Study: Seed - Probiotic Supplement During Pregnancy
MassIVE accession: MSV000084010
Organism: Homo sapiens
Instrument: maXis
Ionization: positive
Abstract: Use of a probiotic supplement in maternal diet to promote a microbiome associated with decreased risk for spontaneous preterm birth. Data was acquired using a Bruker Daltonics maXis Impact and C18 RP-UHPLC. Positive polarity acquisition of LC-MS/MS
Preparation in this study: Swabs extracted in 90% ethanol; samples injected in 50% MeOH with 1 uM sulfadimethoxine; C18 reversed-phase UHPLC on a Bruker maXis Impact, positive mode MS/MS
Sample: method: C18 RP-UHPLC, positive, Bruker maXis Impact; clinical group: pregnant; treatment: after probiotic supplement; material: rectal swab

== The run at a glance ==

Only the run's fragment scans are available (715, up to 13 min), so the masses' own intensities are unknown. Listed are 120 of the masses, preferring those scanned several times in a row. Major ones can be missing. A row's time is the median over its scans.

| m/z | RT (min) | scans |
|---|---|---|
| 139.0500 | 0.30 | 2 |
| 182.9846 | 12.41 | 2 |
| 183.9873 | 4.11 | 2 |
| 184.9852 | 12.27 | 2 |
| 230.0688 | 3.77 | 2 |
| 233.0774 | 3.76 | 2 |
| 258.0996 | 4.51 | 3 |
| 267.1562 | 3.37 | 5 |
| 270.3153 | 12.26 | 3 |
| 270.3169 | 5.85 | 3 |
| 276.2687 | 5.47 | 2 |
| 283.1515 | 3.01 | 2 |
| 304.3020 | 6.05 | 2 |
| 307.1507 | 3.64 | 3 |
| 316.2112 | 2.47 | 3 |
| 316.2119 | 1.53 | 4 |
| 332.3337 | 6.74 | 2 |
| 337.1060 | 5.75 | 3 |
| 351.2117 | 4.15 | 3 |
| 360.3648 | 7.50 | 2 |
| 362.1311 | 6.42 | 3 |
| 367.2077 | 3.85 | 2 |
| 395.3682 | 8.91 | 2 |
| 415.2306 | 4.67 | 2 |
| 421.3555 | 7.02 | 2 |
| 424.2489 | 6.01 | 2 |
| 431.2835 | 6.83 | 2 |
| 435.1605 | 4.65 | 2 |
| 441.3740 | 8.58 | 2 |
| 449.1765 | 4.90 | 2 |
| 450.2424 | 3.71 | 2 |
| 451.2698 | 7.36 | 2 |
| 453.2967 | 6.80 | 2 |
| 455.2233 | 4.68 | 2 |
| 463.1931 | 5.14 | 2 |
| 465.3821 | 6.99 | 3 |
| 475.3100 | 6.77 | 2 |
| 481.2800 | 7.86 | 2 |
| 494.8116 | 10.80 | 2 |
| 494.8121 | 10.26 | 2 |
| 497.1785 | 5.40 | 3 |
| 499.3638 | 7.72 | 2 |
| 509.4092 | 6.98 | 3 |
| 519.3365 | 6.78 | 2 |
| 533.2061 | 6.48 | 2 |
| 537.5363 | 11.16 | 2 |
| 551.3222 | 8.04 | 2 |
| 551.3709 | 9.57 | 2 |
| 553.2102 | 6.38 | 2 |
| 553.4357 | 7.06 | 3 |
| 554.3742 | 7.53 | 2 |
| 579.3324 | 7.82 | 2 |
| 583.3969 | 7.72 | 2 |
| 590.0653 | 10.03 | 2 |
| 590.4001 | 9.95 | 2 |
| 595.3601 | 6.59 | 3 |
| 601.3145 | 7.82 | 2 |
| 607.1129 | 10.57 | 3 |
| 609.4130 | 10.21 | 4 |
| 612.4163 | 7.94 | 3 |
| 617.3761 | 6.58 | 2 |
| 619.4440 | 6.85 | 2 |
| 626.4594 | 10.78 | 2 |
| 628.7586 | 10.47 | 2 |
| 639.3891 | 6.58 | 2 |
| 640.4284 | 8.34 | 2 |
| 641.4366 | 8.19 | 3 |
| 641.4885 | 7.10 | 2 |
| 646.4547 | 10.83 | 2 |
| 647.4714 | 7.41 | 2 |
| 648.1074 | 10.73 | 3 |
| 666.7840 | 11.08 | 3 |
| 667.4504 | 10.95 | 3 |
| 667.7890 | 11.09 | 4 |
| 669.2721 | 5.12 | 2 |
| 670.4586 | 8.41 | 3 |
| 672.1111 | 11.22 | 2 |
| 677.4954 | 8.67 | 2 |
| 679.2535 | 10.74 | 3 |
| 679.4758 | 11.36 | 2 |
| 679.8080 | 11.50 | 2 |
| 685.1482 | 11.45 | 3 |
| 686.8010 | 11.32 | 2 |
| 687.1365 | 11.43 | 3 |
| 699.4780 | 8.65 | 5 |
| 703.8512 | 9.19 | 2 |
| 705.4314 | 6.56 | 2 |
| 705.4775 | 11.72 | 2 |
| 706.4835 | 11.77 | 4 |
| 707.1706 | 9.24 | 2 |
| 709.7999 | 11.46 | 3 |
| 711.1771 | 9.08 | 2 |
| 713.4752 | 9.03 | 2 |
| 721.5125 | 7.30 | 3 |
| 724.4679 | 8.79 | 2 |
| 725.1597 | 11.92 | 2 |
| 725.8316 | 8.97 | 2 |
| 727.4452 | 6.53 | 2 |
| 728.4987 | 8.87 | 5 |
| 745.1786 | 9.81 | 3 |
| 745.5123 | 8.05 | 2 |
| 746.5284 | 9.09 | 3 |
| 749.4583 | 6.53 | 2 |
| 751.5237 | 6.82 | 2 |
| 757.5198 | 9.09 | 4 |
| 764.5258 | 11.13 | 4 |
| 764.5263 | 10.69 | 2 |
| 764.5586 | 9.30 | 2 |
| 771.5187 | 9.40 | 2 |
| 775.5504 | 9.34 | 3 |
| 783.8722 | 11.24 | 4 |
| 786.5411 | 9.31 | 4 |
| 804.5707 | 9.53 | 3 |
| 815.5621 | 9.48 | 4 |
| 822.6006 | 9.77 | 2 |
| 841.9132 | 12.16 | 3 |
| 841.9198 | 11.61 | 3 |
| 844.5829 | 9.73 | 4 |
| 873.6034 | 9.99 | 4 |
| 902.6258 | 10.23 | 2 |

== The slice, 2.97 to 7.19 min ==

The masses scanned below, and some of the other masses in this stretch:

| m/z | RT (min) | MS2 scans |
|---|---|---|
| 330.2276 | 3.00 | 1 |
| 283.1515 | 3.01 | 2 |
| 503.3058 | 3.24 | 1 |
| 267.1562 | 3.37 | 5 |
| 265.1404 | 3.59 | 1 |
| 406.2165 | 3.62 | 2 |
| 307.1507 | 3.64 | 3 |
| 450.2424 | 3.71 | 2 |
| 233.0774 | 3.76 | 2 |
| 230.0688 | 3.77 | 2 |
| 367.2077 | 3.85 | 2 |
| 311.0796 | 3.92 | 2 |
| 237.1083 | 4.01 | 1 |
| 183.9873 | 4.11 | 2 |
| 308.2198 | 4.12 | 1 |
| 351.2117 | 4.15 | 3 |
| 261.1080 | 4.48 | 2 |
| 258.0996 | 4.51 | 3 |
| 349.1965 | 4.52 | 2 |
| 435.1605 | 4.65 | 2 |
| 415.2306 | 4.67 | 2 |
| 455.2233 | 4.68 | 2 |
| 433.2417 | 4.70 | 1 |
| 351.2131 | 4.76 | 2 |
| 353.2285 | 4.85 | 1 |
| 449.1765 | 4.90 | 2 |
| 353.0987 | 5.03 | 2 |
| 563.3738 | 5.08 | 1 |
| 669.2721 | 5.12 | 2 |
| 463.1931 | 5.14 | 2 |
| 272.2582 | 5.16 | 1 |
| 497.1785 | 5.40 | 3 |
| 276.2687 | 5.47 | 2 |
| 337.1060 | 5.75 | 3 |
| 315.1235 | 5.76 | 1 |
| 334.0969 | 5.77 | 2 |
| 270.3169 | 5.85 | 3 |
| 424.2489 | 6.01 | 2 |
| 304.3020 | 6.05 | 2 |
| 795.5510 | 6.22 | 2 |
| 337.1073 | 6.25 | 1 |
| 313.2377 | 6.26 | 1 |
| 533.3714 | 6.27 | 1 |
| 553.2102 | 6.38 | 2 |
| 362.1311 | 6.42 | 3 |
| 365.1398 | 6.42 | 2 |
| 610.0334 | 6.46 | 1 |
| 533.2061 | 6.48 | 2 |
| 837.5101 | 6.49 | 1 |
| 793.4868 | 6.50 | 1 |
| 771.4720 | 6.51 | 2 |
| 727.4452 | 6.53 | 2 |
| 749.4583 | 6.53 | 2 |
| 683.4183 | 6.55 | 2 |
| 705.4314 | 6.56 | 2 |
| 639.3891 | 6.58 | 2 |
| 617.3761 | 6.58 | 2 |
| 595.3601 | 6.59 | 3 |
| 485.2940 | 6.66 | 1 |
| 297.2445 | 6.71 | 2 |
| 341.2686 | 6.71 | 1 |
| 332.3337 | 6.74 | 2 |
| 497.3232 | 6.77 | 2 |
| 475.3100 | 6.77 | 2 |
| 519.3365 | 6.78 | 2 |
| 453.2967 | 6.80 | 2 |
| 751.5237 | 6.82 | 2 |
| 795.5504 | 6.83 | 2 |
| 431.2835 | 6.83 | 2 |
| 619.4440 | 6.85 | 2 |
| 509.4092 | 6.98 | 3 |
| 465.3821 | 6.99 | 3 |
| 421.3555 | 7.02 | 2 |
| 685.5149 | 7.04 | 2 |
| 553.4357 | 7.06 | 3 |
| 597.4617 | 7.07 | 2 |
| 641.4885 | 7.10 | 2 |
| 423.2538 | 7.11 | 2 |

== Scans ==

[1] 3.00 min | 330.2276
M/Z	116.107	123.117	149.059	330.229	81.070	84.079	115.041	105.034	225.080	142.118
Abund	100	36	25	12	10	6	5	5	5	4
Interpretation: Likely formula C17H31NO5 ([M+H]+, ion C17H32NO5+). Confidence 0.94. Class: Fatty Acyls.
Candidates for C17H31NO5 [M+H]+, with the chance of each:
  0.09 COCCN1C(C)(C)CC(OC(=O)CCCC(=O)O)CC1(C)C (in silico)
  0.06 COCCN1C(C)(C)CC(OC(=O)CCC(=O)OC)CC1(C)C (in silico)
  0.85 not listed
Fragment ions:
  330.229 C17H32NO5+ precursor
  149.059 C9H9O2+
  123.117 C9H15+
  116.107 C6H14NO+
  105.034 C7H5O+
  81.070 C6H9+

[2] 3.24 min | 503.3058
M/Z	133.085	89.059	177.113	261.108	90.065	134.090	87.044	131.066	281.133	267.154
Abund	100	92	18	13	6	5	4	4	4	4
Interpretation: Neutral formula C22H46O12 ([M+H]+); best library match undecaethylene glycol, SMILES OCCOCCOCCOCCOCCOCCOCCOCCOCCOCCOCCO. No standard was run, so an isomer is possible.
Fragment ions:
  177.113 C8H17O4+ (piece *CCOCCOCCOCCO)
  133.085 C6H13O3+ (piece *CCOCCOCCO)
  89.059 C4H9O2+ (piece *CCOCCO)
  87.044 C4H7O2+

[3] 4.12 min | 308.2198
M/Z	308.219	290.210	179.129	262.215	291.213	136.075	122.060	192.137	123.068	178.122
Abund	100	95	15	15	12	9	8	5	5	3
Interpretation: Likely formula C18H29NO3 ([M+H]+, ion C18H30NO3+). Confidence 1.00. Class: Pyridines and derivatives.
Candidates for C18H29NO3 [M+H]+, with the chance of each:
  0.07 1-hydroxy-12-(5-hydroxy-6-methylpyridin-2-yl)dodecan-6-one, Cc1nc(CCCCCCC(=O)CCCCCO)ccc1O
  0.06 CCCCCc1nc(CCCCCCCC(=O)O)ccc1O (in silico)
  0.87 not listed
Fragment ions:
  308.219 C18H30NO3+ precursor
  290.210 C18H28NO2+
  262.215 C17H28NO+
  192.137 C12H18NO+
  136.075 C8H10NO+
  122.060 C7H8NO+

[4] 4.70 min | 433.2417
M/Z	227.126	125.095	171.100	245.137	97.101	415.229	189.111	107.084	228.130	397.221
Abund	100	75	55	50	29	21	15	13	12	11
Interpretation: Tentative composition C21H37O9+.
Fragment ions:
  415.229 C21H35O8+
  397.221 C21H33O7+
  245.137 C12H21O5+
  227.126 C12H19O4+
  189.111 C9H17O4+
  171.100 C9H15O3+
  125.095 C8H13O+
  107.084 C8H11+
  97.101 C7H13+

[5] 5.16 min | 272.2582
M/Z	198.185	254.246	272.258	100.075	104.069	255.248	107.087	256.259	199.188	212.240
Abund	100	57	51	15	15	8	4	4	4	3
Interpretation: Likely formula C16H33NO2 ([M+H]+, ion C16H34NO2+). Confidence 0.78.
Candidates for C16H33NO2 [M+H]+, with the chance of each:
  0.12 12-(butylamino)dodecanoic acid, CCCCNCCCCCCCCCCCC(=O)O
  0.88 not listed
Fragment ions:
  272.258 C16H34NO2+ precursor
  254.246 C16H32NO+
  198.185 C12H24NO+
  107.087 C8H11+
  104.069 C4H10NO2+
  100.075 C5H10NO+

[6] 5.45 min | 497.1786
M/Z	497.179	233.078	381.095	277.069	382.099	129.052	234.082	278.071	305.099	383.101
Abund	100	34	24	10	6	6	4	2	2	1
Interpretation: Likely formula C25H30O9 ([M+Na]+, ion C25H30NaO9+). Confidence 0.91. Class: Benzene and substituted derivatives.
Fragment ions:
  497.179 C25H30NaO9+ precursor
  381.095 C19H18NaO7+
  233.078 C11H14NaO4+
  129.052 C4H10NaO3+

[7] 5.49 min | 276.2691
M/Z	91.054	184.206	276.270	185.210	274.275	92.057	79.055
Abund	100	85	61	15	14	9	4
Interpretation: Tentatively Benzyl-dimethyl-decylammonium, CCCCCCCCCC[N+](C)(C)Cc1ccccc1 or a related isomer (C19H34N, [M]+). Confidence 0.61. Class: Benzene and substituted derivatives.
Fragment ions:
  276.270 C19H34N+ precursor
  184.206 C12H26N+
  91.054 C7H7+
  79.055 C6H7+

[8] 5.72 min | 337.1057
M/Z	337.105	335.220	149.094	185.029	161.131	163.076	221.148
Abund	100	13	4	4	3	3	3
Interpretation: Composition C18H18NaO5+; not identified further. A better scan would help confirm this.

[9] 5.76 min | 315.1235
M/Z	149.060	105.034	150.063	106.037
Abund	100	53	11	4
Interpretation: [M+H]+ of C18H18O5; probably Diethylene glycol dibenzoate, O=C(OCCOCCOC(=O)c1ccccc1)c1ccccc1 or a near isomer. Confidence 0.89.
Candidates for C18H18O5 [M+H]+, with the chance of each:
  0.42 Diethylene glycol dibenzoate, O=C(OCCOCCOC(=O)c1ccccc1)c1ccccc1
  0.58 not listed
Fragment ions:
  149.060 C9H9O2+
  105.034 C7H5O+

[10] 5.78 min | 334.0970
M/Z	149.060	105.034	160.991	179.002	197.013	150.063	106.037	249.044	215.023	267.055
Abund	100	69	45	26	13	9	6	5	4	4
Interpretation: No confident match or formula.

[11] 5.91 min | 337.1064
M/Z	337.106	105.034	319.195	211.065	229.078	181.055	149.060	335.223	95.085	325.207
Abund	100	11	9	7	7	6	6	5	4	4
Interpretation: Appears at about the same time as scan 9, and the two masses fit one molecule, C18H18O5, as [M+H]+ there and [M+Na]+ here. So this ion is probably C18H18NaO5+.

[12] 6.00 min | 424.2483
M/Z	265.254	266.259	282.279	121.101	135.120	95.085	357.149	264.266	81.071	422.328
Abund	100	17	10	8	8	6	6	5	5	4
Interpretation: Tentative formulas, best first: C19H39NO7P+, score 0.22.

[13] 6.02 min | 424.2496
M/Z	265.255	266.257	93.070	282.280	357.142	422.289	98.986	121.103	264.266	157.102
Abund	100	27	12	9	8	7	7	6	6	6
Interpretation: Low-mass fragments fit 121.103 C9H13+.

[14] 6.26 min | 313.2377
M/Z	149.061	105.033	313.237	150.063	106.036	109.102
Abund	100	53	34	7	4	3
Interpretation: Tentative formulas, best first: C18H33O4+, score 0.48.

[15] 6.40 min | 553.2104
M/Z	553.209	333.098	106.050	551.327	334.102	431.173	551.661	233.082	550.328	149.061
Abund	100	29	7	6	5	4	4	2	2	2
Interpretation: Likely formula C28H34O10 ([M+Na]+, ion C28H34NaO10+). A better scan would help confirm this. Confidence 0.70.
Candidates for C28H34O10 [M+Na]+, with the chance of each:
  0.26 bis[2-(2-benzoyloxyethoxy)ethyl] hexanedioate, O=C(CCCCC(=O)OCCOCCOC(=O)c1ccccc1)OCCOCCOC(=O)c1ccccc1
  0.74 not listed
Fragment ions:
  553.209 C28H34NaO10+ precursor
  233.082 C13H13O4+
  149.061 C9H9O2+

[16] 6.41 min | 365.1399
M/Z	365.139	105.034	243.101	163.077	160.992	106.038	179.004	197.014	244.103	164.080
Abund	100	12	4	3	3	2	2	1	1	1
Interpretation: [M+Na]+ of C20H22O5; best candidate, uncertain: Di(propylene glycol) dibenzoate, CC(COCC(C)OC(=O)c1ccccc1)OC(=O)c1ccccc1. Confidence 0.54. Class: Benzene and substituted derivatives.
Candidates for C20H22O5 [M+Na]+, with the chance of each:
  0.54 Di(propylene glycol) dibenzoate, CC(COCC(C)OC(=O)c1ccccc1)OC(=O)c1ccccc1
  0.16 2-(2-benzoyloxypropoxy)propyl benzoate, CC(COC(=O)c1ccccc1)OCC(C)OC(=O)c1ccccc1
  0.07 2-(1-benzoyloxypropan-2-yloxy)propyl benzoate, CC(COC(=O)c1ccccc1)OC(C)COC(=O)c1ccccc1
  0.23 not listed
Fragment ions:
  365.139 C20H22NaO5+ precursor
  163.077 C10H11O2+
  105.034 C7H5O+

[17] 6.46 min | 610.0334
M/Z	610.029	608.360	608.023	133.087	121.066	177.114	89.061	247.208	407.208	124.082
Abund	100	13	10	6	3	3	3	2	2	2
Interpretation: Low-mass fragments fit 89.061 C4H9O2+. Commonly read as 89.061 (polyethylene glycol unit), though other structures fit.

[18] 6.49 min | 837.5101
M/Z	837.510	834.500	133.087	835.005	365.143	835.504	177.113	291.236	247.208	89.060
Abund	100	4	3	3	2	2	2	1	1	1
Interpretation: Tentative composition C38H77O19+. Confidence 0.59.
Candidates for C38H78O20 [M+H-H2O]+, with the chance of each:
  0.11 OCCOCCOCCOCCOCCOCCOCCOCCOCCOCCOCCOCCOCCOCCOCCOCCOCCOCCOCCO
  0.89 not listed
Fragment ions:
  291.236 C19H31O2+
  247.208 C17H27O+
  177.113 C8H17O4+
  133.087 C6H13O3+
  89.060 C4H9O2+

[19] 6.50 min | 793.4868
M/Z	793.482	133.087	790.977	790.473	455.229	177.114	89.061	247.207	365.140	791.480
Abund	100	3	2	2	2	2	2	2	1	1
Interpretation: Low-mass fragments fit 89.061 C4H9O2+. Commonly read as 89.061 (polyethylene glycol unit), though other structures fit.

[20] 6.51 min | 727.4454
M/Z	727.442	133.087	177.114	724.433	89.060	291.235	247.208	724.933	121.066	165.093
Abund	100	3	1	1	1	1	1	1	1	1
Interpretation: Low-mass fragments fit 89.060 C4H9O2+. Commonly read as 89.060 (polyethylene glycol unit), though other structures fit. Tentative formulas, best first: C35H67O15+, score 0.16.

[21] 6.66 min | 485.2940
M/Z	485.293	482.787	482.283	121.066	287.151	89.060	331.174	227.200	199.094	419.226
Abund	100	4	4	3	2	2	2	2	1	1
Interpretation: Tentative composition C22H46O9P+. A better scan would help confirm this.

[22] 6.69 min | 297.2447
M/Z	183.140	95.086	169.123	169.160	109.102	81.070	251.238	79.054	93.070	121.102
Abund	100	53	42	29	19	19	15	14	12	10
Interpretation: Tentative composition C18H33O3+. Confidence 0.90.
Fragment ions:
  251.238 C17H31O+
  183.140 C11H19O2+
  169.160 C11H21O+
  169.123 C10H17O2+
  121.102 C9H13+
  109.102 C8H13+
  95.086 C7H11+
  93.070 C7H9+
  81.070 C6H9+
  79.054 C6H7+

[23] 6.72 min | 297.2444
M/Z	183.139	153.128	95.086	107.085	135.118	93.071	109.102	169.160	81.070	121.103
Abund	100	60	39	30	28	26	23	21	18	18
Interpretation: Composition C18H33O3+; not identified further. Confidence 1.00.
Fragment ions:
  183.139 C11H19O2+
  169.160 C11H21O+
  153.128 C10H17O+
  135.118 C10H15+
  121.103 C9H13+
  109.102 C8H13+
  107.085 C8H11+
  95.086 C7H11+
  93.071 C7H9+
  81.070 C6H9+

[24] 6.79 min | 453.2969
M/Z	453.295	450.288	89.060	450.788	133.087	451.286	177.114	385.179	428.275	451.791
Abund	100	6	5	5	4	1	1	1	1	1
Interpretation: Low-mass fragments fit 89.060 C4H9O2+. Commonly read as 89.060 (polyethylene glycol unit), though other structures fit.

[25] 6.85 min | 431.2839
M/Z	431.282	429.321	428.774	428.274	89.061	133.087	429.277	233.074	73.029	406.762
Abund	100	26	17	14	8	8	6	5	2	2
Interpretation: Low-mass fragments fit 89.061 C4H9O2+, 73.029 C3H5O2+. Commonly read as 89.061 (polyethylene glycol unit), though other structures fit.

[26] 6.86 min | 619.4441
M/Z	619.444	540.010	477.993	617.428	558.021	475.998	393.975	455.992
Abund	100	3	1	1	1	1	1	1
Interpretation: Tentative composition C31H64NaO10+. Another ion of the same compound would help confirm this.

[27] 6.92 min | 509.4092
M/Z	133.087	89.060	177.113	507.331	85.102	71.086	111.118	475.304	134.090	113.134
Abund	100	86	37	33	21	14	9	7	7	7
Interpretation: Tentative composition C27H57O8+. Confidence 0.52.
Candidates for C27H56O8 [M+H]+, with the chance of each:
  0.21 CCCCCCCCCCCCCOCCOCCOCCOCCOCCOCCOCCO
  0.04 CC(C)CCCCCCCCCCOCCOCCOCCOCCOCCOCCOCCO
  0.75 not listed
Fragment ions:
  113.134 C8H17+
  111.118 C8H15+
  85.102 C6H13+
  71.086 C5H11+

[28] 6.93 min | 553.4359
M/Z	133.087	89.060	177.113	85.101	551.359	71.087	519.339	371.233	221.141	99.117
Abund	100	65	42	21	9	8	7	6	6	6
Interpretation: Likely formula C29H60O9 ([M+H]+, ion C29H61O9+). A better scan would help confirm this. Confidence 0.77.
Candidates for C29H60O9 [M+H]+, with the chance of each:
  0.26 CCCCCCCCCCCCCOCCOCCOCCOCCOCCOCCOCCOCCO
  0.03 CC(C)CCCCCCCCCCOCCOCCOCCOCCOCCOCCOCCOCCO
  0.71 not listed
Fragment ions:
  221.141 C10H21O5+
  177.113 C8H17O4+
  133.087 C6H13O3+
  99.117 C7H15+
  89.060 C4H9O2+
  85.101 C6H13+
  71.087 C5H11+

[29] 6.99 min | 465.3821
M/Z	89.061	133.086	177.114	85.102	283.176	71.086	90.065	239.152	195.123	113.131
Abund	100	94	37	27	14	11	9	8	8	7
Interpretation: Tentatively CCCCCCCCCCCCCOCCOCCOCCOCCOCCOCCO or a related isomer (C25H52O7, [M+H]+). Confidence 0.50.
Candidates for C25H52O7 [M+H]+, with the chance of each:
  0.42 CCCCCCCCCCCCCOCCOCCOCCOCCOCCOCCO
  0.05 CC(C)CCCCCCCCCCOCCOCCOCCOCCOCCOCCO
  0.53 not listed
Fragment ions:
  283.176 C12H27O7+
  239.152 C10H23O6+
  195.123 C8H19O5+
  113.131 C8H17+
  85.102 C6H13+
  71.086 C5H11+

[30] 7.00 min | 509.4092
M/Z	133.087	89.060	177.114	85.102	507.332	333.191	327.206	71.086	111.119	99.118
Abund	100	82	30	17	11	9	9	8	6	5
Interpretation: Likely formula C27H56O8 ([M+H]+, ion C27H57O8+). A better scan would help confirm this. Confidence 0.81.
Candidates for C27H56O8 [M+H]+, with the chance of each:
  0.14 CCCCCCCCCCCCCOCCOCCOCCOCCOCCOCCOCCO
  0.06 CCCCCCCCCCCC(C)OCCOCCOCCOCCOCCOCCOCCO (in silico)
  0.03 CC(C)CCCCCCCCCCOCCOCCOCCOCCOCCOCCOCCO
  0.77 not listed
Fragment ions:
  327.206 C14H31O8+
  111.119 C8H15+
  99.118 C7H15+
  85.102 C6H13+
  71.086 C5H11+

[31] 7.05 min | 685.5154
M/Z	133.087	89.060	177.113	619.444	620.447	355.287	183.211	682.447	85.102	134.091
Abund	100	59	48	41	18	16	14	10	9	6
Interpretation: Tentative composition C35H73O12+. Confidence 0.54.
Candidates for C35H72O12 [M+H]+, with the chance of each:
  0.38 CCCCCCCCCCCCCOCCOCCOCCOCCOCCOCCOCCOCCOCCOCCOCCO
  0.03 CC(C)CCCCCCCCCCOCCOCCOCCOCCOCCOCCOCCOCCOCCOCCOCCO
  0.59 not listed
Fragment ions:
  619.444 C33H63O10+
  355.287 C21H39O4+
  183.211 C13H27+
  177.113 C8H17O4+
  133.087 C6H13O3+
  89.060 C4H9O2+
  85.102 C6H13+

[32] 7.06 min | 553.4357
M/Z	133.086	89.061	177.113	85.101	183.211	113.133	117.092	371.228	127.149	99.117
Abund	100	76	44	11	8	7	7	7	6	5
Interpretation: Likely formula C29H60O9 ([M+H]+, ion C29H61O9+). Confidence 0.85. Class: Organooxygen compounds. A better scan would help confirm this.
Candidates for C29H60O9 [M+H]+, with the chance of each:
  0.29 CCCCCCCCCCCCCOCCOCCOCCOCCOCCOCCOCCOCCO
  0.04 CC(C)CCCCCCCCCCOCCOCCOCCOCCOCCOCCOCCOCCO
  0.67 not listed
Fragment ions:
  371.228 C16H35O9+
  183.211 C13H27+
  177.113 C8H17O4+
  133.086 C6H13O3+
  127.149 C9H19+
  117.092 C6H13O2+
  113.133 C8H17+
  99.117 C7H15+
  89.061 C4H9O2+
  85.101 C6H13+

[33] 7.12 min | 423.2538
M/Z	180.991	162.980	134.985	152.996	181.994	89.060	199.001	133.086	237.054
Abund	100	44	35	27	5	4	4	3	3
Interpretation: [M+H]+ of C20H39O7P; best candidate, uncertain: dibutyl 2-dibutoxyphosphorylbutanedioate, CCCCOC(=O)CC(C(=O)OCCCC)P(=O)(OCCCC)OCCCC. A better scan would help confirm this. Confidence 0.58.
Candidates for C20H39O7P [M+H]+, with the chance of each:
  0.58 dibutyl 2-dibutoxyphosphorylbutanedioate, CCCCOC(=O)CC(C(=O)OCCCC)P(=O)(OCCCC)OCCCC
  0.42 not listed
Fragment ions:
  180.991 C4H6O6P+
  162.980 C4H4O5P+
  152.996 C3H6O5P+
  134.985 C3H4O4P+
  89.060 C4H9O2+

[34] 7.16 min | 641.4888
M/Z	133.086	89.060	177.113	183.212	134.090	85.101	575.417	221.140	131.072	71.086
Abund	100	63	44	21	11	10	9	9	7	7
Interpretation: Tentatively C13-Alcohol-10-ethoxylate, CCCCCCCCCCCCCOCCOCCOCCOCCOCCOCCOCCOCCOCCOCCO or a related isomer (C33H68O11, [M+H]+). Confidence 0.51.
Candidates for C33H68O11 [M+H]+, with the chance of each:
  0.34 C13-Alcohol-10-ethoxylate, CCCCCCCCCCCCCOCCOCCOCCOCCOCCOCCOCCOCCOCCOCCO
  0.03 CC(C)CCCCCCCCCCOCCOCCOCCOCCOCCOCCOCCOCCOCCOCCO
  0.63 not listed
Fragment ions:
  575.417 C31H59O9+
  221.140 C10H21O5+
  183.212 C13H27+
  177.113 C8H17O4+
  133.086 C6H13O3+
  131.072 C6H11O3+
  89.060 C4H9O2+
  85.101 C6H13+
  71.086 C5H11+

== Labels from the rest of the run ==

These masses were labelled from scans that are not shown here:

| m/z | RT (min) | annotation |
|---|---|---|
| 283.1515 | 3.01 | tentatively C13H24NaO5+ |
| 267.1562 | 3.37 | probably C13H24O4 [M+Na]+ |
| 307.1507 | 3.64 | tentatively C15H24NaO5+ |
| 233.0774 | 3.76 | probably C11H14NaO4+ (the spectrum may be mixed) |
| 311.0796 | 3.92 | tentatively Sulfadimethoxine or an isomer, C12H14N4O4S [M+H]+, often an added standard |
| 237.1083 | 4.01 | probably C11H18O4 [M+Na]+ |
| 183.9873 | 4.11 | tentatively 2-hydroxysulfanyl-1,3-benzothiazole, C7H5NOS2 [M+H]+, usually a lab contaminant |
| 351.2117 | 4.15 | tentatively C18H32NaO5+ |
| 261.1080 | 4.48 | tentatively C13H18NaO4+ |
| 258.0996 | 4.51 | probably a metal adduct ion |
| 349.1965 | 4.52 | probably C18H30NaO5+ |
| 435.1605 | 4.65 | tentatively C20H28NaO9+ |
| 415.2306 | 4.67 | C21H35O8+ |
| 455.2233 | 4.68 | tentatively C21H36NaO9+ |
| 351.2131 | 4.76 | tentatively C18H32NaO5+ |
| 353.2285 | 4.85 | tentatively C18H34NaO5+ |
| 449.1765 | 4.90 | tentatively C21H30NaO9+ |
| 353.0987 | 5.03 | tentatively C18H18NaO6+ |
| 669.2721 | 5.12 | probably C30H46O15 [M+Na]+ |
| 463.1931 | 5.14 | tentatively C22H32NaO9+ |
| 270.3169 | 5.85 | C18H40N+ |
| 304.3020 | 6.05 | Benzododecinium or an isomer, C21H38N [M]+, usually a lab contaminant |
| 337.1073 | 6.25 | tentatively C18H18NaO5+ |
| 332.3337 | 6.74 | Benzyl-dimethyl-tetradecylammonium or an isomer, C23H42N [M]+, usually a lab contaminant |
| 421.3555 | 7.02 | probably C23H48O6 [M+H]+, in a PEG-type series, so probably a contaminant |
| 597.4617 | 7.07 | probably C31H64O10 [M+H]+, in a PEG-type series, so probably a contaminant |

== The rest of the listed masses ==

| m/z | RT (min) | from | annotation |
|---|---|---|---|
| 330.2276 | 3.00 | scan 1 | probably C17H31NO5 [M+H]+ |
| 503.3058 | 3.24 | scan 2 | putatively undecaethylene glycol, C22H46O12 [M+H]+, usually a lab contaminant |
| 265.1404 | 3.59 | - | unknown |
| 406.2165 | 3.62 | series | probably a PEG-type polymer or detergent, in a series 44.026 Da apart in neutral mass |
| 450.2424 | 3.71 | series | probably a PEG-type polymer or detergent, in a series 44.026 Da apart in neutral mass |
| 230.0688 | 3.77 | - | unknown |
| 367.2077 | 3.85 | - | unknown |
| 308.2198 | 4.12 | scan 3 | probably C18H29NO3 [M+H]+ |
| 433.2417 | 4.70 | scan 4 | tentatively C21H37O9+ |
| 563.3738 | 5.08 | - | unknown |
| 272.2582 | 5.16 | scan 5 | probably C16H33NO2 [M+H]+ |
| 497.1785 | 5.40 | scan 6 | probably C25H30O9 [M+Na]+ |
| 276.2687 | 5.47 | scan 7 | tentatively Benzyl-dimethyl-decylammonium or an isomer, C19H34N [M]+, usually a lab contaminant |
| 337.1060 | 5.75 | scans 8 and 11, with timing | probably [M+Na]+ of the molecule that gives 315.1235 (likely Diethylene glycol dibenzoate or an isomer), usually a lab contaminant |
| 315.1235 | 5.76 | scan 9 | likely Diethylene glycol dibenzoate or an isomer, C18H18O5 [M+H]+, usually a lab contaminant |
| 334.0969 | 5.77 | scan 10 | unknown |
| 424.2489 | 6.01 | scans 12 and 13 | unknown |
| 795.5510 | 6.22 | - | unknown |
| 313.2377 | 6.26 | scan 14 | unknown |
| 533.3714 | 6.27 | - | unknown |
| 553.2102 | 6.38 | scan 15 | probably C28H34O10 [M+Na]+ |
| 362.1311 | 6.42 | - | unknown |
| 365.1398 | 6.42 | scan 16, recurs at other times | tentatively Di(propylene glycol) dibenzoate, C20H22O5 [M+Na]+, usually a lab contaminant (perhaps background, or a peak's tail) |
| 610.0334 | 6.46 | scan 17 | unknown |
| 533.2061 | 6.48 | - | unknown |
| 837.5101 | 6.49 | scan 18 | tentatively C38H77O19+, in a PEG-type series, so probably a contaminant |
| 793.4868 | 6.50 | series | probably a PEG-type polymer or detergent, in a series 44.026 Da apart in neutral mass |
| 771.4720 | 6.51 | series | probably a PEG-type polymer or detergent, in a series 44.026 Da apart in neutral mass |
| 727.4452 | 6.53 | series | probably a PEG-type polymer or detergent, in a series 44.026 Da apart in neutral mass |
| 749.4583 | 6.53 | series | probably a PEG-type polymer or detergent, in a series 44.026 Da apart in neutral mass |
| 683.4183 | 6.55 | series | probably a PEG-type polymer or detergent, in a series 44.026 Da apart in neutral mass |
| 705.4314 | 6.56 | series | probably a PEG-type polymer or detergent, in a series 44.026 Da apart in neutral mass |
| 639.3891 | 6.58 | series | probably a PEG-type polymer or detergent, in a series 44.026 Da apart in neutral mass |
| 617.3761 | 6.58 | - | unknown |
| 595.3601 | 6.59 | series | probably a PEG-type polymer or detergent, in a series 44.026 Da apart in neutral mass |
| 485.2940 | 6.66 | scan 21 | tentatively C22H46O9P+ |
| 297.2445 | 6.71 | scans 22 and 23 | tentatively C18H33O3+ |
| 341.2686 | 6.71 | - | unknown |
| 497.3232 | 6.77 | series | probably a PEG-type polymer or detergent, in a series 44.026 Da apart in neutral mass |
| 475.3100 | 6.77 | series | probably a PEG-type polymer or detergent, in a series 44.026 Da apart in neutral mass |
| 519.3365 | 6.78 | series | probably a PEG-type polymer or detergent, in a series 44.026 Da apart in neutral mass |
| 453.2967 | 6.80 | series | probably a PEG-type polymer or detergent, in a series 44.026 Da apart in neutral mass |
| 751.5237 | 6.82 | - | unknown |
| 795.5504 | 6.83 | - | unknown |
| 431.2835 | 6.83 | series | probably a PEG-type polymer or detergent, in a series 44.026 Da apart in neutral mass |
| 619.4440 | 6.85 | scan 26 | tentatively C31H64NaO10+ |
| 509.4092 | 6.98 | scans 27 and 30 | probably C27H56O8 [M+H]+, in a PEG-type series, so probably a contaminant |
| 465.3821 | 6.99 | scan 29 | tentatively CCCCCCCCCCCCCOCCOCCOCCOCCOCCOCCO or an isomer, C25H52O7 [M+H]+, usually a lab contaminant |
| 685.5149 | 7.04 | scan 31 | tentatively C35H73O12+, in a PEG-type series, so probably a contaminant |
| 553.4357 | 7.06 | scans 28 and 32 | probably C29H60O9 [M+H]+, in a PEG-type series, so probably a contaminant |
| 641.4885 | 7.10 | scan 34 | tentatively C13-Alcohol-10-ethoxylate or an isomer, C33H68O11 [M+H]+, usually a lab contaminant |
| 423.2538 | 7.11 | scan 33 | tentatively dibutyl 2-dibutoxyphosphorylbutanedioate, C20H39O7P [M+H]+, usually a lab contaminant |

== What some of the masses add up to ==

- At 5.76 min, 2 masses probably come from one molecule, likely Diethylene glycol dibenzoate or an isomer (C18H18O5), usually a lab contaminant: 315.1235 [M+H]+ and 337.1060 [M+Na]+.